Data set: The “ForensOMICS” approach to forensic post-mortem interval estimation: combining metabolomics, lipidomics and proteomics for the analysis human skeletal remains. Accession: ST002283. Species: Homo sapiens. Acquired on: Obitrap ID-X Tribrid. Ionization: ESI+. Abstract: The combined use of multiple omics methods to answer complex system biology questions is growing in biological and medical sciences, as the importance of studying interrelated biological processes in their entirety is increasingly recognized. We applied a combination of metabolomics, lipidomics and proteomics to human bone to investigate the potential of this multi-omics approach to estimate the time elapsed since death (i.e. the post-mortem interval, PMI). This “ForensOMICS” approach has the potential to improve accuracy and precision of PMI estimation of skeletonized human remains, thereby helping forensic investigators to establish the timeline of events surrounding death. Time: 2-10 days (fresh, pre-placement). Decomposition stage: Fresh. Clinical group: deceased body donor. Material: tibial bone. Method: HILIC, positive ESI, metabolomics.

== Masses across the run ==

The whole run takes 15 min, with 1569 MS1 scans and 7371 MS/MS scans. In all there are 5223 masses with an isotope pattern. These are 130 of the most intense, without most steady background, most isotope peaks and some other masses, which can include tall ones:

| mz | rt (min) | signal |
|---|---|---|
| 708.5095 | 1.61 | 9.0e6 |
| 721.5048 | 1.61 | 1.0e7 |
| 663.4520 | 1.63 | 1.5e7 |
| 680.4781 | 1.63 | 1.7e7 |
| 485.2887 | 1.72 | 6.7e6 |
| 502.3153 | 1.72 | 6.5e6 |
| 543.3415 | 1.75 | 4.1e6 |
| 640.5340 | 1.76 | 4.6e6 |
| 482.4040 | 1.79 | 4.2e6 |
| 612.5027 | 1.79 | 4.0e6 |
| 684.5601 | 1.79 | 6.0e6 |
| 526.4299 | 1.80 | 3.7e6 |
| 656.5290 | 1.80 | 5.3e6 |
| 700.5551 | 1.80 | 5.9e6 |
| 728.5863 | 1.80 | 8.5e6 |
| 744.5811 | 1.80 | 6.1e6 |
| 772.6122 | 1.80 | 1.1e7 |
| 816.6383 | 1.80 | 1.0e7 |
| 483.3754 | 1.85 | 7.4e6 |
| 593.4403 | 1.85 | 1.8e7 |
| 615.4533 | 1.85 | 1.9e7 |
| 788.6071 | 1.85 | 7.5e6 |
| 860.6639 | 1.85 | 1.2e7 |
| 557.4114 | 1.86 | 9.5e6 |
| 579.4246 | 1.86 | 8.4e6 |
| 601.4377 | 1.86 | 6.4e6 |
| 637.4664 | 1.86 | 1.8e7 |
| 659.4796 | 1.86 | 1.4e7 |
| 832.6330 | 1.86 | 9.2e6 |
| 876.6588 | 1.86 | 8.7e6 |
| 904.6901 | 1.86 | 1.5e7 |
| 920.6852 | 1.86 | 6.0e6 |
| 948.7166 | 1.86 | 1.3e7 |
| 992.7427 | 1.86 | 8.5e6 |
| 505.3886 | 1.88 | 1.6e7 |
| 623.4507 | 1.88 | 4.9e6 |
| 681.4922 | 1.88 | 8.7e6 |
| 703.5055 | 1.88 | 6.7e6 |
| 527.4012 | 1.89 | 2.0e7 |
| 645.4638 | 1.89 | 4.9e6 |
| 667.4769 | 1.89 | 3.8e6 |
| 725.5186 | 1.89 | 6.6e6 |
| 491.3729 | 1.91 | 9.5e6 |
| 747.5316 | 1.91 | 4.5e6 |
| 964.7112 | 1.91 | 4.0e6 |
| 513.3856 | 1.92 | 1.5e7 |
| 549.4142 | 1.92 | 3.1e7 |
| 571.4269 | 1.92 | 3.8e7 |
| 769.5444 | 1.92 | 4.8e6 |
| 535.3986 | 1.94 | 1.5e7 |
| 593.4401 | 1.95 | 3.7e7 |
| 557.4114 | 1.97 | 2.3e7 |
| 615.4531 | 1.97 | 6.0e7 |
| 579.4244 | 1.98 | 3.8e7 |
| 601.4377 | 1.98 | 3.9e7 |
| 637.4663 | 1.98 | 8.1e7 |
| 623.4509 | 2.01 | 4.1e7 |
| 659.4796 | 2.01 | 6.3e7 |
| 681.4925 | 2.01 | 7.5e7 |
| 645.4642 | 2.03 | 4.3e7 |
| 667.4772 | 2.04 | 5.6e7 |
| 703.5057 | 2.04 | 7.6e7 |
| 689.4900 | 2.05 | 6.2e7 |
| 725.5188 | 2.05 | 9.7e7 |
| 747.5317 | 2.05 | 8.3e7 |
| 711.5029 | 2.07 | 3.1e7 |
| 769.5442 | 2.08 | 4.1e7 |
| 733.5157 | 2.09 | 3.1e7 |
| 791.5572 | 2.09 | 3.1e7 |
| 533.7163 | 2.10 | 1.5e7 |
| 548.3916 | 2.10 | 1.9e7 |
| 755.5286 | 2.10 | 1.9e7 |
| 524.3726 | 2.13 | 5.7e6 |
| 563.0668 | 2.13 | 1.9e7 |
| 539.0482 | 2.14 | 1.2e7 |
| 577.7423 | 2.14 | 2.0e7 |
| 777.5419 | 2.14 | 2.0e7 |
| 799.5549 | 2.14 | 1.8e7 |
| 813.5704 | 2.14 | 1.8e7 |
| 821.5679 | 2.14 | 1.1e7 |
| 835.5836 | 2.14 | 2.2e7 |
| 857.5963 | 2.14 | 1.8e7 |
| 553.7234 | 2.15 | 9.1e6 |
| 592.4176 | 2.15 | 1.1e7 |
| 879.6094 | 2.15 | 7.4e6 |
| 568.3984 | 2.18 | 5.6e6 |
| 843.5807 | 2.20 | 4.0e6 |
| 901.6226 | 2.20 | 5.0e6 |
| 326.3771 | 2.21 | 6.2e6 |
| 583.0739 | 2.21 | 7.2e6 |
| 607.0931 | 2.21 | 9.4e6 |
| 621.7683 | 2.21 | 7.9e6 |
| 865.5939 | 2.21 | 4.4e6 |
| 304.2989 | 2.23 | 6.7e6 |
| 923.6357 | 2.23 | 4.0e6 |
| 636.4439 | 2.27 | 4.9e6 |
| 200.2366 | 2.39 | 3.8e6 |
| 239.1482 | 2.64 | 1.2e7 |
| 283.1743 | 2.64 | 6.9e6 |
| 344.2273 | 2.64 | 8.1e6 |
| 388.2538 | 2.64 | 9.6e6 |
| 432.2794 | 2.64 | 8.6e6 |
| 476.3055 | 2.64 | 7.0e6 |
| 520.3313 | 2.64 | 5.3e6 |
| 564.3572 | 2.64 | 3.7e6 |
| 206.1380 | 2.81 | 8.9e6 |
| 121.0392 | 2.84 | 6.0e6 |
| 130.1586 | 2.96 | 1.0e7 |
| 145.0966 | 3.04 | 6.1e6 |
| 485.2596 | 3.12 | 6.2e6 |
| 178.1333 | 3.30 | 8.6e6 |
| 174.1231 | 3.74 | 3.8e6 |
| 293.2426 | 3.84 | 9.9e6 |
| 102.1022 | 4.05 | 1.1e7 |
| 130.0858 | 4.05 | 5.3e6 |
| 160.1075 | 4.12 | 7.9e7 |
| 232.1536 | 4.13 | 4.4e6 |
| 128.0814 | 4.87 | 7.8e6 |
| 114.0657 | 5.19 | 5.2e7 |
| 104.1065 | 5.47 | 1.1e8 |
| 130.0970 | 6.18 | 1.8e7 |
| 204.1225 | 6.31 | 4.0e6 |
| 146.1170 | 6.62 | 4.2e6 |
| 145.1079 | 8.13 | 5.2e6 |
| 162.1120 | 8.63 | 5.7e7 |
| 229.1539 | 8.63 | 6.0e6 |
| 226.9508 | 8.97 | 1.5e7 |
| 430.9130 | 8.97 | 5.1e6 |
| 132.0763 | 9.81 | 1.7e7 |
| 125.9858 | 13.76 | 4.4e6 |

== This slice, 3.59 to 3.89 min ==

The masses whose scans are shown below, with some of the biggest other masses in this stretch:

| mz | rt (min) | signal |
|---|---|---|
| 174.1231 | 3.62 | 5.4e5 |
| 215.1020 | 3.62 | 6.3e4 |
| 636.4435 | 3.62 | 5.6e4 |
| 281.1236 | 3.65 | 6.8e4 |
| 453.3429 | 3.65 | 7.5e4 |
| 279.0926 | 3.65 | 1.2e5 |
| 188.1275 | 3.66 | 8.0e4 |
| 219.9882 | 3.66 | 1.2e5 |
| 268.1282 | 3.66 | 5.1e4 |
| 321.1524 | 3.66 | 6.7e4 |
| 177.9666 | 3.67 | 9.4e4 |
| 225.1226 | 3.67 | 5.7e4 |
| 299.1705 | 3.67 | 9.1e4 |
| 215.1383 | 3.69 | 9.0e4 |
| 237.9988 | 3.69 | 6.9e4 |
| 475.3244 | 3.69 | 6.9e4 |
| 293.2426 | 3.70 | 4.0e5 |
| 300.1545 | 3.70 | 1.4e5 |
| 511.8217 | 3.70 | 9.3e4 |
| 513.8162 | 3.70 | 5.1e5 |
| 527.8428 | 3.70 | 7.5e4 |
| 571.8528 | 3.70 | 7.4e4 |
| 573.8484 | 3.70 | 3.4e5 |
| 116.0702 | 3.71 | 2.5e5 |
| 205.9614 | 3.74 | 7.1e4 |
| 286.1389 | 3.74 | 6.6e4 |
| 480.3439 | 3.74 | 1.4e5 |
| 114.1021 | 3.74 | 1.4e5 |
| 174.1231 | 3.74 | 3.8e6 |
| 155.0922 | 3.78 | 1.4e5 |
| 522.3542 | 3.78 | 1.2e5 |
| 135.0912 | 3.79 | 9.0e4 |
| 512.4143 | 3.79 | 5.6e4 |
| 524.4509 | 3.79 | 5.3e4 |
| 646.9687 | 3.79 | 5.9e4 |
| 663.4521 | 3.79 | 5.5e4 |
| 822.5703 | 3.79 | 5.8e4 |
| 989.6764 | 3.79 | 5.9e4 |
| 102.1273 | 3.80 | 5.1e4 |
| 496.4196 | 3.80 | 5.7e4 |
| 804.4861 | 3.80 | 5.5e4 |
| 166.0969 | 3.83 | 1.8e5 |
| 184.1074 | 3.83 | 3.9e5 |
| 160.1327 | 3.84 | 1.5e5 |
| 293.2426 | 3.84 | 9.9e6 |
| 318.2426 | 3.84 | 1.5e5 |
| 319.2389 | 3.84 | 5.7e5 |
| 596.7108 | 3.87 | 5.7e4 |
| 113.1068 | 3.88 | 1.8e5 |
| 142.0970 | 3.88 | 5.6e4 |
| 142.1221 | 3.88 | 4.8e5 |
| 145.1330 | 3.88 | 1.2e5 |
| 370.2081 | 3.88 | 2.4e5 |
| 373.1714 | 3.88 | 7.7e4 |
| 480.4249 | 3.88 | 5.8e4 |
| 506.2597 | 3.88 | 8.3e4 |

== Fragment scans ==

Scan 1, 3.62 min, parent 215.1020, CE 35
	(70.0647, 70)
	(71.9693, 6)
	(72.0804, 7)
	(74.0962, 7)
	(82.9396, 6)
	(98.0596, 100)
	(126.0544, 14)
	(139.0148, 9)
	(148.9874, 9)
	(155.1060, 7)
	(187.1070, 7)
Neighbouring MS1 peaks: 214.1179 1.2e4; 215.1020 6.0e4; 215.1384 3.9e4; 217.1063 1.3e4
C9H15N2O4+; most likely C9H14N2O4 as [M+H]+. No structure assigned. (p = 0.96). Class: Carboxylic acids and derivatives.
Chance of each structure for C9H14N2O4 [M+H]+:
CC(NC(=O)C1CCCN1C=O)C(=O)O (in silico): 0.19
other: 0.81
Peak formulas, by exact mass:
m/z 70.0647 C4H8N+
m/z 72.0804 C4H10N+
m/z 74.0962 C4H12N+
m/z 98.0596 C5H8NO+
m/z 126.0544 C6H8NO2+ loss of C3H7NO2
m/z 187.1070 C8H15N2O3+ loss of CO

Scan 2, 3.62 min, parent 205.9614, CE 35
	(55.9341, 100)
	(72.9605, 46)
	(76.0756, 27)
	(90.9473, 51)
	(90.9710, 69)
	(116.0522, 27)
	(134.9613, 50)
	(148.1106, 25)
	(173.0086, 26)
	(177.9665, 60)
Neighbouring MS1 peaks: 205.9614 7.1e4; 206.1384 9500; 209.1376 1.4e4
Likely inorganic or metal-containing ion. (p = 0.80)

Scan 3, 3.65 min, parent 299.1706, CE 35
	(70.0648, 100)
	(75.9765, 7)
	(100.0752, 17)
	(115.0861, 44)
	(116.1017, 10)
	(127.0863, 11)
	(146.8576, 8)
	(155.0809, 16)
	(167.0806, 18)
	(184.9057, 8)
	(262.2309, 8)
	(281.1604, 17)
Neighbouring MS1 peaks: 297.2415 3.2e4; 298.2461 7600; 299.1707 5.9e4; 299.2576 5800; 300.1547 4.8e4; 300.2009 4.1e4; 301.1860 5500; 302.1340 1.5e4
C13H23N4O4+; most likely C13H22N4O4 as [M+H]+. No structure assigned. (p = 0.94).
Chance of each structure for C13H22N4O4 [M+H]+:
CC(C)C(NC=O)C(=O)NCC(=O)N1CCCC1C(N)=O (in silico): 0.13
other: 0.87
Peak formulas, by exact mass:
m/z 70.0648 C4H8N+
m/z 100.0752 C5H10NO+
m/z 115.0861 C5H11N2O+
m/z 127.0863 C6H11N2O+
m/z 155.0809 C7H11N2O2+
m/z 167.0806 C8H11N2O2+
m/z 281.1604 C13H21N4O3+ loss of H2O

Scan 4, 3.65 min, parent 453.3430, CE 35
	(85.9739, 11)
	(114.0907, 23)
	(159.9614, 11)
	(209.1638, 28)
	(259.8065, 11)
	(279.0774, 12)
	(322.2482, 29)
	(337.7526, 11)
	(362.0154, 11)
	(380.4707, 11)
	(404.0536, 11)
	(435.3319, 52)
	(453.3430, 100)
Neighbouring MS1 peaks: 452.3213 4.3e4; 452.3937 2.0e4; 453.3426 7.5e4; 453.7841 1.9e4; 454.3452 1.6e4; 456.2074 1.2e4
Composition C24H45N4O4+; not identified further. (p = 0.97). Class: Lactams. This scan alone may not settle the call.
Peak formulas, by exact mass:
m/z 114.0907 C6H12NO+
m/z 209.1638 C12H21N2O+
m/z 322.2482 C18H32N3O2+
m/z 435.3319 C24H43N4O3+ loss of H2O
m/z 453.3430 precursor

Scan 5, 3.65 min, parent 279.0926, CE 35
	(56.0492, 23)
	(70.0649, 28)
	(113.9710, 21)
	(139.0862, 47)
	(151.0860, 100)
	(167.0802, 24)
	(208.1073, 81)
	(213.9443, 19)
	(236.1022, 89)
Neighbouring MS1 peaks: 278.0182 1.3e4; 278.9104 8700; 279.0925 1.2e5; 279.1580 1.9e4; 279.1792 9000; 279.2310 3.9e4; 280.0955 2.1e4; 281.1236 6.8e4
Unassigned.

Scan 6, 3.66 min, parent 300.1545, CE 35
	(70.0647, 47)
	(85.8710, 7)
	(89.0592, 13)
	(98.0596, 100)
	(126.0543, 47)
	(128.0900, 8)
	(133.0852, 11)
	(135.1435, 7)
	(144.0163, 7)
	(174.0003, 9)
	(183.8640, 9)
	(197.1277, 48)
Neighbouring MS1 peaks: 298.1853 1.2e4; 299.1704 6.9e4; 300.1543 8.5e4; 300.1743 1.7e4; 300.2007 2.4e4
C13H22N3O5+; most likely C13H21N3O5 as [M+H]+. No structure assigned. (p = 0.92). Class: Carboxylic acids and derivatives.
Chance of each structure for C13H21N3O5 [M+H]+:
CC(C)C(NC(=O)C1CCCN1C=O)C(=O)NCC(=O)O (in silico): 0.14
CC(C)C(NC(=O)CNC(=O)C1CCCN1C=O)C(=O)O (in silico): 0.07
other: 0.79
Peak formulas, by exact mass:
m/z 70.0647 C4H8N+
m/z 89.0592 C4H9O2+
m/z 98.0596 C5H8NO+
m/z 126.0543 C6H8NO2+
m/z 133.0852 C6H13O3+
m/z 197.1277 C10H17N2O2+

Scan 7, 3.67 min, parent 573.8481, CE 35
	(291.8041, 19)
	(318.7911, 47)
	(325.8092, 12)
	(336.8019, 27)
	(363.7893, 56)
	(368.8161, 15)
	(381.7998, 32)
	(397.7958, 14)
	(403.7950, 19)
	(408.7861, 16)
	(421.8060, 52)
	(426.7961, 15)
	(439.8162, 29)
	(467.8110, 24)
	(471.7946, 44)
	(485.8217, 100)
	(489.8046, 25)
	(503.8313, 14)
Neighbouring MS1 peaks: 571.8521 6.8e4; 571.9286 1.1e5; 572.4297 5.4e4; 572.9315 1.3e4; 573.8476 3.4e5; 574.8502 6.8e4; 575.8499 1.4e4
Likely inorganic or metal-containing ion. (p = 0.80)

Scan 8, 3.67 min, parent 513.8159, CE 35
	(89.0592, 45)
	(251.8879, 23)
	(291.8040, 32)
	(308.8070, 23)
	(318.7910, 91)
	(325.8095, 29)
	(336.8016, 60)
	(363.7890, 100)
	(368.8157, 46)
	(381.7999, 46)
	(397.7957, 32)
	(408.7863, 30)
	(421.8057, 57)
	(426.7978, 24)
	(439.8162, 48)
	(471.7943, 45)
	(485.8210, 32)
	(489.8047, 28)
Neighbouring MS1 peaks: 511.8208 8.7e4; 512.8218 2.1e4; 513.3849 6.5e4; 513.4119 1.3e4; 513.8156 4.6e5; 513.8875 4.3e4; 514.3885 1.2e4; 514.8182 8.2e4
Likely inorganic or metal-containing ion. (p = 0.80)

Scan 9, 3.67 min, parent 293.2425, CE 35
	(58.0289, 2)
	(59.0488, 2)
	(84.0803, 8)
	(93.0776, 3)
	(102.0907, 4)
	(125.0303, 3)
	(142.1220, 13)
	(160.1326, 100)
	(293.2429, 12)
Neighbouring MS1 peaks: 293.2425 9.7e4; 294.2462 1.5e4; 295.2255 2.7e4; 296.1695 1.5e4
Neutral formula C14H32N2O4 ([M+H]+); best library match Edetol, SMILES CC(O)CN(CCN(CC(C)O)CC(C)O)CC(C)O. Class: Organonitrogen compounds.
Peak formulas, by exact mass:
m/z 59.0488 C3H7O+
m/z 84.0803 C5H10N+
m/z 102.0907 C5H12NO+
m/z 142.1220 C8H16NO+
m/z 160.1326 C8H18NO2+ (piece *CCN(CC(C)O)CC(C)O)
m/z 293.2429 precursor

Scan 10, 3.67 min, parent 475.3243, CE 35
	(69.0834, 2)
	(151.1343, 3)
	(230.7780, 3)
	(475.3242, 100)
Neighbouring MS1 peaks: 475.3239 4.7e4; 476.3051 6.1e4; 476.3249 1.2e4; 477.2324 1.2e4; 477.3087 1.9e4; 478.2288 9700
Composition C24H44N4NaO4+; not identified further. Another ion of the same compound would help confirm this.

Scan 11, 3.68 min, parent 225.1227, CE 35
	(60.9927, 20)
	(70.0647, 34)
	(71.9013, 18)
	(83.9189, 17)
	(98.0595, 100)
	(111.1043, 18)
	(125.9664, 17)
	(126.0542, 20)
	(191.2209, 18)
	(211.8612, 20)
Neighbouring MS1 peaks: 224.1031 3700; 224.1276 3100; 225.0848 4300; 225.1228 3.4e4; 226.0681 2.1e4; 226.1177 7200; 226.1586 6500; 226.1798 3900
C11H17N2O3+; most likely C11H16N2O3 as [M+H]+. No structure assigned. This scan alone may not settle the call. (p = 0.77).
Chance of each structure for C11H16N2O3 [M+H]+:
1-[2-(2-oxopyrrolidin-1-yl)acetyl]piperidin-4-one, O=C1CCN(C(=O)CN2CCCC2=O)CC1: 0.12
other: 0.88
Peak formulas, by exact mass:
m/z 60.9927 CHO3+
m/z 70.0647 C4H8N+
m/z 98.0595 C5H8NO+
m/z 126.0542 C6H8NO2+ loss of C5H9NO

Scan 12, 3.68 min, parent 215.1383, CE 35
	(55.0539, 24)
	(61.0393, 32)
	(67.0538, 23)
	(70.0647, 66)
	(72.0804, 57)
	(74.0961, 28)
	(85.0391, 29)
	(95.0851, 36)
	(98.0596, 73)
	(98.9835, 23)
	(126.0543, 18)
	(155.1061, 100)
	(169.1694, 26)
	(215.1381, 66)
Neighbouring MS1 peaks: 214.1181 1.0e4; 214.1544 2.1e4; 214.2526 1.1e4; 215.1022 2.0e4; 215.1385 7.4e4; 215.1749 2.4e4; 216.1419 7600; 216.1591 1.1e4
C10H19N2O3+; most likely C10H18N2O3 as [M+H]+. No structure assigned. (p = 0.98).
Chance of each structure for C10H18N2O3 [M+H]+:
Dethiobiotin, CC1NC(=O)NC1CCCCCC(=O)O: 0.23
other: 0.77
Peak formulas, by exact mass:
m/z 55.0539 C4H7+
m/z 67.0538 C5H7+
m/z 70.0647 C4H8N+
m/z 72.0804 C4H10N+
m/z 74.0961 C4H12N+
m/z 85.0391 C3H5N2O+
m/z 95.0851 C7H11+
m/z 98.0596 C5H8NO+
m/z 126.0543 C6H8NO2+ loss of C4H11NO
m/z 155.1061 C9H15O2+ loss of CH4N2O
m/z 215.1381 precursor

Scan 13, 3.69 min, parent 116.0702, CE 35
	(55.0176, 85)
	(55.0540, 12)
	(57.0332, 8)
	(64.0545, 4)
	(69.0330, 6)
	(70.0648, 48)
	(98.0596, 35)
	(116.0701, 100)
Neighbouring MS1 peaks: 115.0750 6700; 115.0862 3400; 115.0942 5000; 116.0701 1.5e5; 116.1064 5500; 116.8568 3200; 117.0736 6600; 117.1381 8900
C5H10NO2+; most likely C5H9NO2 as [M+H]+. No structure assigned. (p = 0.94).
Chance of each structure for C5H9NO2 [M+H]+:
5-hydroxypiperidin-2-one, O=C1CCC(O)CN1: 0.07
5-(hydroxymethyl)pyrrolidin-2-one, O=C1CCC(CO)N1: 0.05
other: 0.88
Peak formulas, by exact mass:
m/z 55.0176 C3H3O+ loss of C2H7NO
m/z 55.0540 C4H7+ loss of CH3NO2
m/z 57.0332 C3H5O+ loss of C2H5NO
m/z 69.0330 C4H5O+ loss of CH5NO
m/z 70.0648 C4H8N+ loss of CH2O2
m/z 98.0596 C5H8NO+ loss of H2O
m/z 116.0701 precursor

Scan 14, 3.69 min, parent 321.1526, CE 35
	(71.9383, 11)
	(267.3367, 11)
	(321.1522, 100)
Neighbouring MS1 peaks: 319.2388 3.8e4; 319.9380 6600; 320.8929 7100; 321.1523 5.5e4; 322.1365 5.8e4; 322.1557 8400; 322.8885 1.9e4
Elutes with scan 3, and together they fit one molecule, C13H22N4O4, as [M+H]+ there and [M+Na]+ here. That would make the ion C13H22N4NaO4+.

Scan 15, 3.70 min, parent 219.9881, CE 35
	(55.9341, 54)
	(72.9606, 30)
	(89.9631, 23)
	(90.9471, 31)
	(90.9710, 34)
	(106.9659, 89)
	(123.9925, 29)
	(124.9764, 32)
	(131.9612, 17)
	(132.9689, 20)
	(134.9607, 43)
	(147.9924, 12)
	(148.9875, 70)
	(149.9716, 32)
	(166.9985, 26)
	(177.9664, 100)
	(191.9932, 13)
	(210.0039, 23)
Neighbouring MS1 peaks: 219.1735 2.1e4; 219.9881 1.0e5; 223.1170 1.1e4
Likely inorganic or metal-containing ion. (p = 0.80)

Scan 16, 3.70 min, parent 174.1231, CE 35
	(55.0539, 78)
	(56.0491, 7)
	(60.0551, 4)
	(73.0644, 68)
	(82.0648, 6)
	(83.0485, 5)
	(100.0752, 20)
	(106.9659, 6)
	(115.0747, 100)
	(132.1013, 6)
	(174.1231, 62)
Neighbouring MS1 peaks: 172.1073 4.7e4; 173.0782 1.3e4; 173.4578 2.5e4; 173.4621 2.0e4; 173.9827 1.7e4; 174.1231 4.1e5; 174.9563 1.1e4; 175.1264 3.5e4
C7H16N3O2+; most likely C7H15N3O2 as [M+H]+. No structure assigned. (p = 0.99).
Peak formulas, by exact mass:
m/z 55.0539 C4H7+
m/z 56.0491 C3H6N+
m/z 73.0644 C4H9O+
m/z 82.0648 C5H8N+ loss of C2H8N2O2
m/z 83.0485 C5H7O+ loss of C2H9N3O
m/z 100.0752 C5H10NO+ loss of C2H6N2O
m/z 115.0747 C6H11O2+ loss of CH5N3
m/z 132.1013 C6H14NO2+ loss of CH2N2
m/z 174.1231 precursor

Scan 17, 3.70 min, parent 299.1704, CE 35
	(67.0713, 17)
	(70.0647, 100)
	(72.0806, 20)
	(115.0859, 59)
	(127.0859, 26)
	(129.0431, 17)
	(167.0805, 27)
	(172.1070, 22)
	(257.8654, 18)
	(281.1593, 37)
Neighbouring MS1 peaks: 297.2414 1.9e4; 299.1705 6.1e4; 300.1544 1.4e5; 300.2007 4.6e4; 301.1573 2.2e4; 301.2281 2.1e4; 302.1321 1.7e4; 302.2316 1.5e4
C13H23N4O4+; most likely C13H22N4O4 as [M+H]+. No structure assigned. (p = 0.94).
Chance of each structure for C13H22N4O4 [M+H]+:
CC(C)C(NC=O)C(=O)NCC(=O)N1CCCC1C(N)=O (in silico): 0.13
other: 0.87
Peak formulas, by exact mass:
m/z 70.0647 C4H8N+
m/z 72.0806 C4H10N+
m/z 115.0859 C5H11N2O+
m/z 127.0859 C6H11N2O+
m/z 167.0805 C8H11N2O2+
m/z 172.1070 C7H14N3O2+
m/z 281.1593 C13H21N4O3+ loss of H2O

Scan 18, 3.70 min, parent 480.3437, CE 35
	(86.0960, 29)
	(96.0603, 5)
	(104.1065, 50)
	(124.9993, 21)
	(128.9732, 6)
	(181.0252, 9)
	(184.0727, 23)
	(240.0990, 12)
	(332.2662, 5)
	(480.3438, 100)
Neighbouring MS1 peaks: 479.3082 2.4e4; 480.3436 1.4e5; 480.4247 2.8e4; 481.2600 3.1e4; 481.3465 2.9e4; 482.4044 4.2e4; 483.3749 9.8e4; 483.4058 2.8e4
C24H51NO6P+; most likely C24H50NO6P as [M+H]+. No structure assigned. (p = 0.96). Class: Glycerophospholipids.
Peak formulas, by exact mass:
m/z 86.0960 C5H12N+
m/z 104.1065 C5H14NO+
m/z 124.9993 C2H6O4P+
m/z 128.9732 C4H2O3P+
m/z 181.0252 C5H10O5P+
m/z 184.0727 C5H15NO4P+
m/z 240.0990 C8H19NO5P+
m/z 480.3438 precursor

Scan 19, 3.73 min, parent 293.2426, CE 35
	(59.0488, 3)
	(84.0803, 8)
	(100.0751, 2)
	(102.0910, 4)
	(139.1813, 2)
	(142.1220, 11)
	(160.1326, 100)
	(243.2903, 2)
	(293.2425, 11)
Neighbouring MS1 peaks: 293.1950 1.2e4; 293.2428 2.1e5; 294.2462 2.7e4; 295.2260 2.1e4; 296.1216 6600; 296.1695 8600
C14H32N2O4, seen as [M+H]+. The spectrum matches Edetol, CC(O)CN(CCN(CC(C)O)CC(C)O)CC(C)O (MSI level 2). Class: Organonitrogen compounds.
Peak formulas, by exact mass:
m/z 59.0488 C3H7O+
m/z 84.0803 C5H10N+
m/z 102.0910 C5H12NO+
m/z 142.1220 C8H16NO+
m/z 160.1326 C8H18NO2+ (piece *CCN(CC(C)O)CC(C)O)
m/z 293.2425 precursor

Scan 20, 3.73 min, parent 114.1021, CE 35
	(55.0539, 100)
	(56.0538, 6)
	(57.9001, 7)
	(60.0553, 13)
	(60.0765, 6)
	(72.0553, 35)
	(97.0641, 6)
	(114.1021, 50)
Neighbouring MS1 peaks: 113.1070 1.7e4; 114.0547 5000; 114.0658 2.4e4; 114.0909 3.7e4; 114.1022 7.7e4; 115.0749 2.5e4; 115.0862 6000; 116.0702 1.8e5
C5H12N3+; most likely C5H11N3 as [M+H]+. No structure assigned. (p = 0.97). Class: Organonitrogen compounds.
Chance of each structure for C5H11N3 [M+H]+:
2-but-3-enylguanidine, C=CCCN=C(N)N: 0.34
2-(cyclopropylmethyl)guanidine, NC(N)=NCC1CC1: 0.05
other: 0.61
Peak formulas, by exact mass:
m/z 55.0539 C4H7+ loss of CH5N3
m/z 114.1021 precursor

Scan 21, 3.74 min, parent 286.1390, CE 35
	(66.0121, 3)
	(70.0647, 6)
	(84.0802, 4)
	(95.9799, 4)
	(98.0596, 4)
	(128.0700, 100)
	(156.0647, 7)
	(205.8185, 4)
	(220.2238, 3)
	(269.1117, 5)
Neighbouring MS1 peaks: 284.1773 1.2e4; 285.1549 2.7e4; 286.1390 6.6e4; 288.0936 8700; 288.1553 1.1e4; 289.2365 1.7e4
C12H20N3O5+; most likely C12H19N3O5 as [M+H]+. No structure assigned. (p = 0.77). Class: Carboxylic acids and derivatives.
Peak formulas, by exact mass:
m/z 70.0647 C4H8N+
m/z 98.0596 C5H8NO+
m/z 128.0700 C6H10NO2+
m/z 156.0647 C7H10NO3+
m/z 269.1117 C12H17N2O5+ loss of NH3

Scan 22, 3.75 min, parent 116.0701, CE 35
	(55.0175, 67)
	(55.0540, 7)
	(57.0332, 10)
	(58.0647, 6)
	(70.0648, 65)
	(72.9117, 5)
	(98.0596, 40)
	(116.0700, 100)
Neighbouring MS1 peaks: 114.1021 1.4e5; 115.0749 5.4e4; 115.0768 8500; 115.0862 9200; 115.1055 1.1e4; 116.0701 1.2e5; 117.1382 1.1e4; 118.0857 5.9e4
C5H10NO2+; most likely C5H9NO2 as [M+H]+. No structure assigned. (p = 0.93).
Chance of each structure for C5H9NO2 [M+H]+:
5-(hydroxymethyl)pyrrolidin-2-one, O=C1CCC(CO)N1: 0.07
5-iminopentanoic acid, N=CCCCC(=O)O: 0.04
other: 0.89
Peak formulas, by exact mass:
m/z 55.0175 C3H3O+ loss of C2H7NO
m/z 55.0540 C4H7+ loss of CH3NO2
m/z 57.0332 C3H5O+ loss of C2H5NO
m/z 58.0647 C3H8N+ loss of C2H2O2
m/z 70.0648 C4H8N+ loss of CH2O2
m/z 98.0596 C5H8NO+ loss of H2O
m/z 116.0700 precursor

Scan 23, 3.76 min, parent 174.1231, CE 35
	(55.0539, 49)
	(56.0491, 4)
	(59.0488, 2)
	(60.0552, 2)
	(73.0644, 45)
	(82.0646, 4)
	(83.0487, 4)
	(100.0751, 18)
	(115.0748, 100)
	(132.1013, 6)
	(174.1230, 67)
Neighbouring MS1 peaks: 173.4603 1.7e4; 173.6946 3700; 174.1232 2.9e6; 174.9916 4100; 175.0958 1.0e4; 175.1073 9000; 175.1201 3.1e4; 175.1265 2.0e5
C7H16N3O2+; most likely C7H15N3O2 as [M+H]+. No structure assigned. (p = 0.99).
Peak formulas, by exact mass:
m/z 55.0539 C4H7+
m/z 56.0491 C3H6N+
m/z 73.0644 C4H9O+
m/z 82.0646 C5H8N+ loss of C2H8N2O2
m/z 100.0751 C5H10NO+ loss of C2H6N2O
m/z 115.0748 C6H11O2+ loss of CH5N3
m/z 132.1013 C6H14NO2+ loss of CH2N2
m/z 174.1230 precursor

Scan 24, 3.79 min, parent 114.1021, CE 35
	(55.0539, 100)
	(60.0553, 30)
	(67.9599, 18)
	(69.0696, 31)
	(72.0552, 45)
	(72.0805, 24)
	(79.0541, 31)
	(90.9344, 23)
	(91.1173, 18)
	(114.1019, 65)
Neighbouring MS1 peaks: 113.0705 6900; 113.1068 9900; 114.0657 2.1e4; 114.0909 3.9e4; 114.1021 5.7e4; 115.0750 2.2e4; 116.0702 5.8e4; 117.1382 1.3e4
C5H12N3+; most likely C5H11N3 as [M+H]+. No structure assigned. (p = 0.94). Class: Organonitrogen compounds.
Chance of each structure for C5H11N3 [M+H]+:
2-but-3-enylguanidine, C=CCCN=C(N)N: 0.34
2-(cyclopropylmethyl)guanidine, NC(N)=NCC1CC1: 0.05
other: 0.61
Peak formulas, by exact mass:
m/z 55.0539 C4H7+ loss of CH5N3
m/z 72.0805 C4H10N+ loss of CH2N2
m/z 114.1019 precursor

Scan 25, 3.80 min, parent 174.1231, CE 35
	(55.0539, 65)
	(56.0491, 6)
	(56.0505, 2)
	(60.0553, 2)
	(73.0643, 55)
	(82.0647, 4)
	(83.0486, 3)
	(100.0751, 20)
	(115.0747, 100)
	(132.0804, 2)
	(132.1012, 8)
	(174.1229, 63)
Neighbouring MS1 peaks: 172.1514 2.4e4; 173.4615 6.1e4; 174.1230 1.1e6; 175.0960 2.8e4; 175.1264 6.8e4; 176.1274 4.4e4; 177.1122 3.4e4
C7H16N3O2+; most likely C7H15N3O2 as [M+H]+. No structure assigned. (p = 0.99).
Peak formulas, by exact mass:
m/z 55.0539 C4H7+
m/z 56.0491 C3H6N+
m/z 73.0643 C4H9O+
m/z 100.0751 C5H10NO+ loss of C2H6N2O
m/z 115.0747 C6H11O2+ loss of CH5N3
m/z 132.1012 C6H14NO2+ loss of CH2N2
m/z 174.1229 precursor

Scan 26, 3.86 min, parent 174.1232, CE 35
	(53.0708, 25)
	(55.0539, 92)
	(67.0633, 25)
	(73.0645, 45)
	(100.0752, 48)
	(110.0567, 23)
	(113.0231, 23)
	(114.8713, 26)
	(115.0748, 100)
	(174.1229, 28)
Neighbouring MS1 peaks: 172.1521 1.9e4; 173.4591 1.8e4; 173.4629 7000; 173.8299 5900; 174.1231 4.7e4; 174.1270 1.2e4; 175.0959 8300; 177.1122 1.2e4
C7H16N3O2+; most likely C7H15N3O2 as [M+H]+. No structure assigned. (p = 0.95).
Peak formulas, by exact mass:
m/z 55.0539 C4H7+
m/z 73.0645 C4H9O+
m/z 100.0752 C5H10NO+ loss of C2H6N2O
m/z 115.0748 C6H11O2+ loss of CH5N3
m/z 174.1229 precursor

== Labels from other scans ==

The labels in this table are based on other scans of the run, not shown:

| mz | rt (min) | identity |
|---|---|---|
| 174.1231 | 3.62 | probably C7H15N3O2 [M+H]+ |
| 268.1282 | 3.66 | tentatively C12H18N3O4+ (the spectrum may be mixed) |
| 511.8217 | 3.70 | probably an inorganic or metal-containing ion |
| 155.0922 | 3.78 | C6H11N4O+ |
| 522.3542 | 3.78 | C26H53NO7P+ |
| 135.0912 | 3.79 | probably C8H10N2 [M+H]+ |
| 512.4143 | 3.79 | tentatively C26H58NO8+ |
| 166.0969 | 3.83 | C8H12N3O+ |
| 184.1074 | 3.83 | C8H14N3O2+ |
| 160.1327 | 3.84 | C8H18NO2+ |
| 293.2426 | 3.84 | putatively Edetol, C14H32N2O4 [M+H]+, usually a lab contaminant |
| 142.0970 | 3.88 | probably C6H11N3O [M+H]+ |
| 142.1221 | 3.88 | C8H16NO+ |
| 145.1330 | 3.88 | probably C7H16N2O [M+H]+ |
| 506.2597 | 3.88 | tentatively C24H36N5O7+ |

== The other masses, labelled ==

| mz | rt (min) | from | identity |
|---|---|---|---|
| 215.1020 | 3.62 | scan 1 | probably C9H14N2O4 [M+H]+ |
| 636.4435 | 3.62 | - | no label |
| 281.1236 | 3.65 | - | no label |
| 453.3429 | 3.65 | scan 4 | probably C24H45N4O4+ |
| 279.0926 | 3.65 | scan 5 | no label |
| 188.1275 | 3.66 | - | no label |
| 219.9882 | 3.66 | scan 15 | probably an inorganic or metal-containing ion |
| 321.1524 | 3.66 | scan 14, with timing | probably [M+Na]+ of the molecule that gives 299.1705 (C13H22N4O4) |
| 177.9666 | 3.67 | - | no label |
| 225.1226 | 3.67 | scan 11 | probably C11H16N2O3 [M+H]+ |
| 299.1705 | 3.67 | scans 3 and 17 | probably C13H22N4O4 [M+H]+ |
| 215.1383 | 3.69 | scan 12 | probably C10H18N2O3 [M+H]+ |
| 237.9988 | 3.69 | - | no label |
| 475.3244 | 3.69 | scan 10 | probably C24H44N4NaO4+ |
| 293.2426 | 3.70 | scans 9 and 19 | putatively Edetol, C14H32N2O4 [M+H]+, usually a lab contaminant |
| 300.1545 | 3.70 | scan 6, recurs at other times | probably C13H21N3O5 [M+H]+ (perhaps background, or a peak's tail) |
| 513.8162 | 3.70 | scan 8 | probably an inorganic or metal-containing ion |
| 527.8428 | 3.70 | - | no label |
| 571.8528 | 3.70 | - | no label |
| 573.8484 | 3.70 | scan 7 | probably an inorganic or metal-containing ion |
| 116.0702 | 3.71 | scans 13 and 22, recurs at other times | probably C5H9NO2 [M+H]+ (perhaps background, or a peak's tail) |
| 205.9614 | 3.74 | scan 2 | probably an inorganic or metal-containing ion |
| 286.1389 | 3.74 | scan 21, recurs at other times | probably C12H19N3O5 [M+H]+ (perhaps background, or a peak's tail) |
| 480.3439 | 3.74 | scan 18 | probably C24H50NO6P [M+H]+ |
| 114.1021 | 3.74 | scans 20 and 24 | probably C5H11N3 [M+H]+ |
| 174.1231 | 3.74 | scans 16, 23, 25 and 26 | probably C7H15N3O2 [M+H]+ |
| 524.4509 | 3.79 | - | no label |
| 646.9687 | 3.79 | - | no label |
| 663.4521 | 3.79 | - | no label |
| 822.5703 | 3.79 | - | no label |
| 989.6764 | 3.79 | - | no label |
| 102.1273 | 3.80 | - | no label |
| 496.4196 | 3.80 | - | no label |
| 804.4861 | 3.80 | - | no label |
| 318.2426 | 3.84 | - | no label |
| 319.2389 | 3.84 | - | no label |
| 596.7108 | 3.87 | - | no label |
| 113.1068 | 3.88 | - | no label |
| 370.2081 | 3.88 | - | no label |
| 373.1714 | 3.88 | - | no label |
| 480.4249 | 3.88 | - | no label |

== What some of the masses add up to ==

- At 3.67 min, 2 masses probably come from one molecule, C13H22N4O4: 299.1705 [M+H]+ and 321.1524 [M+Na]+.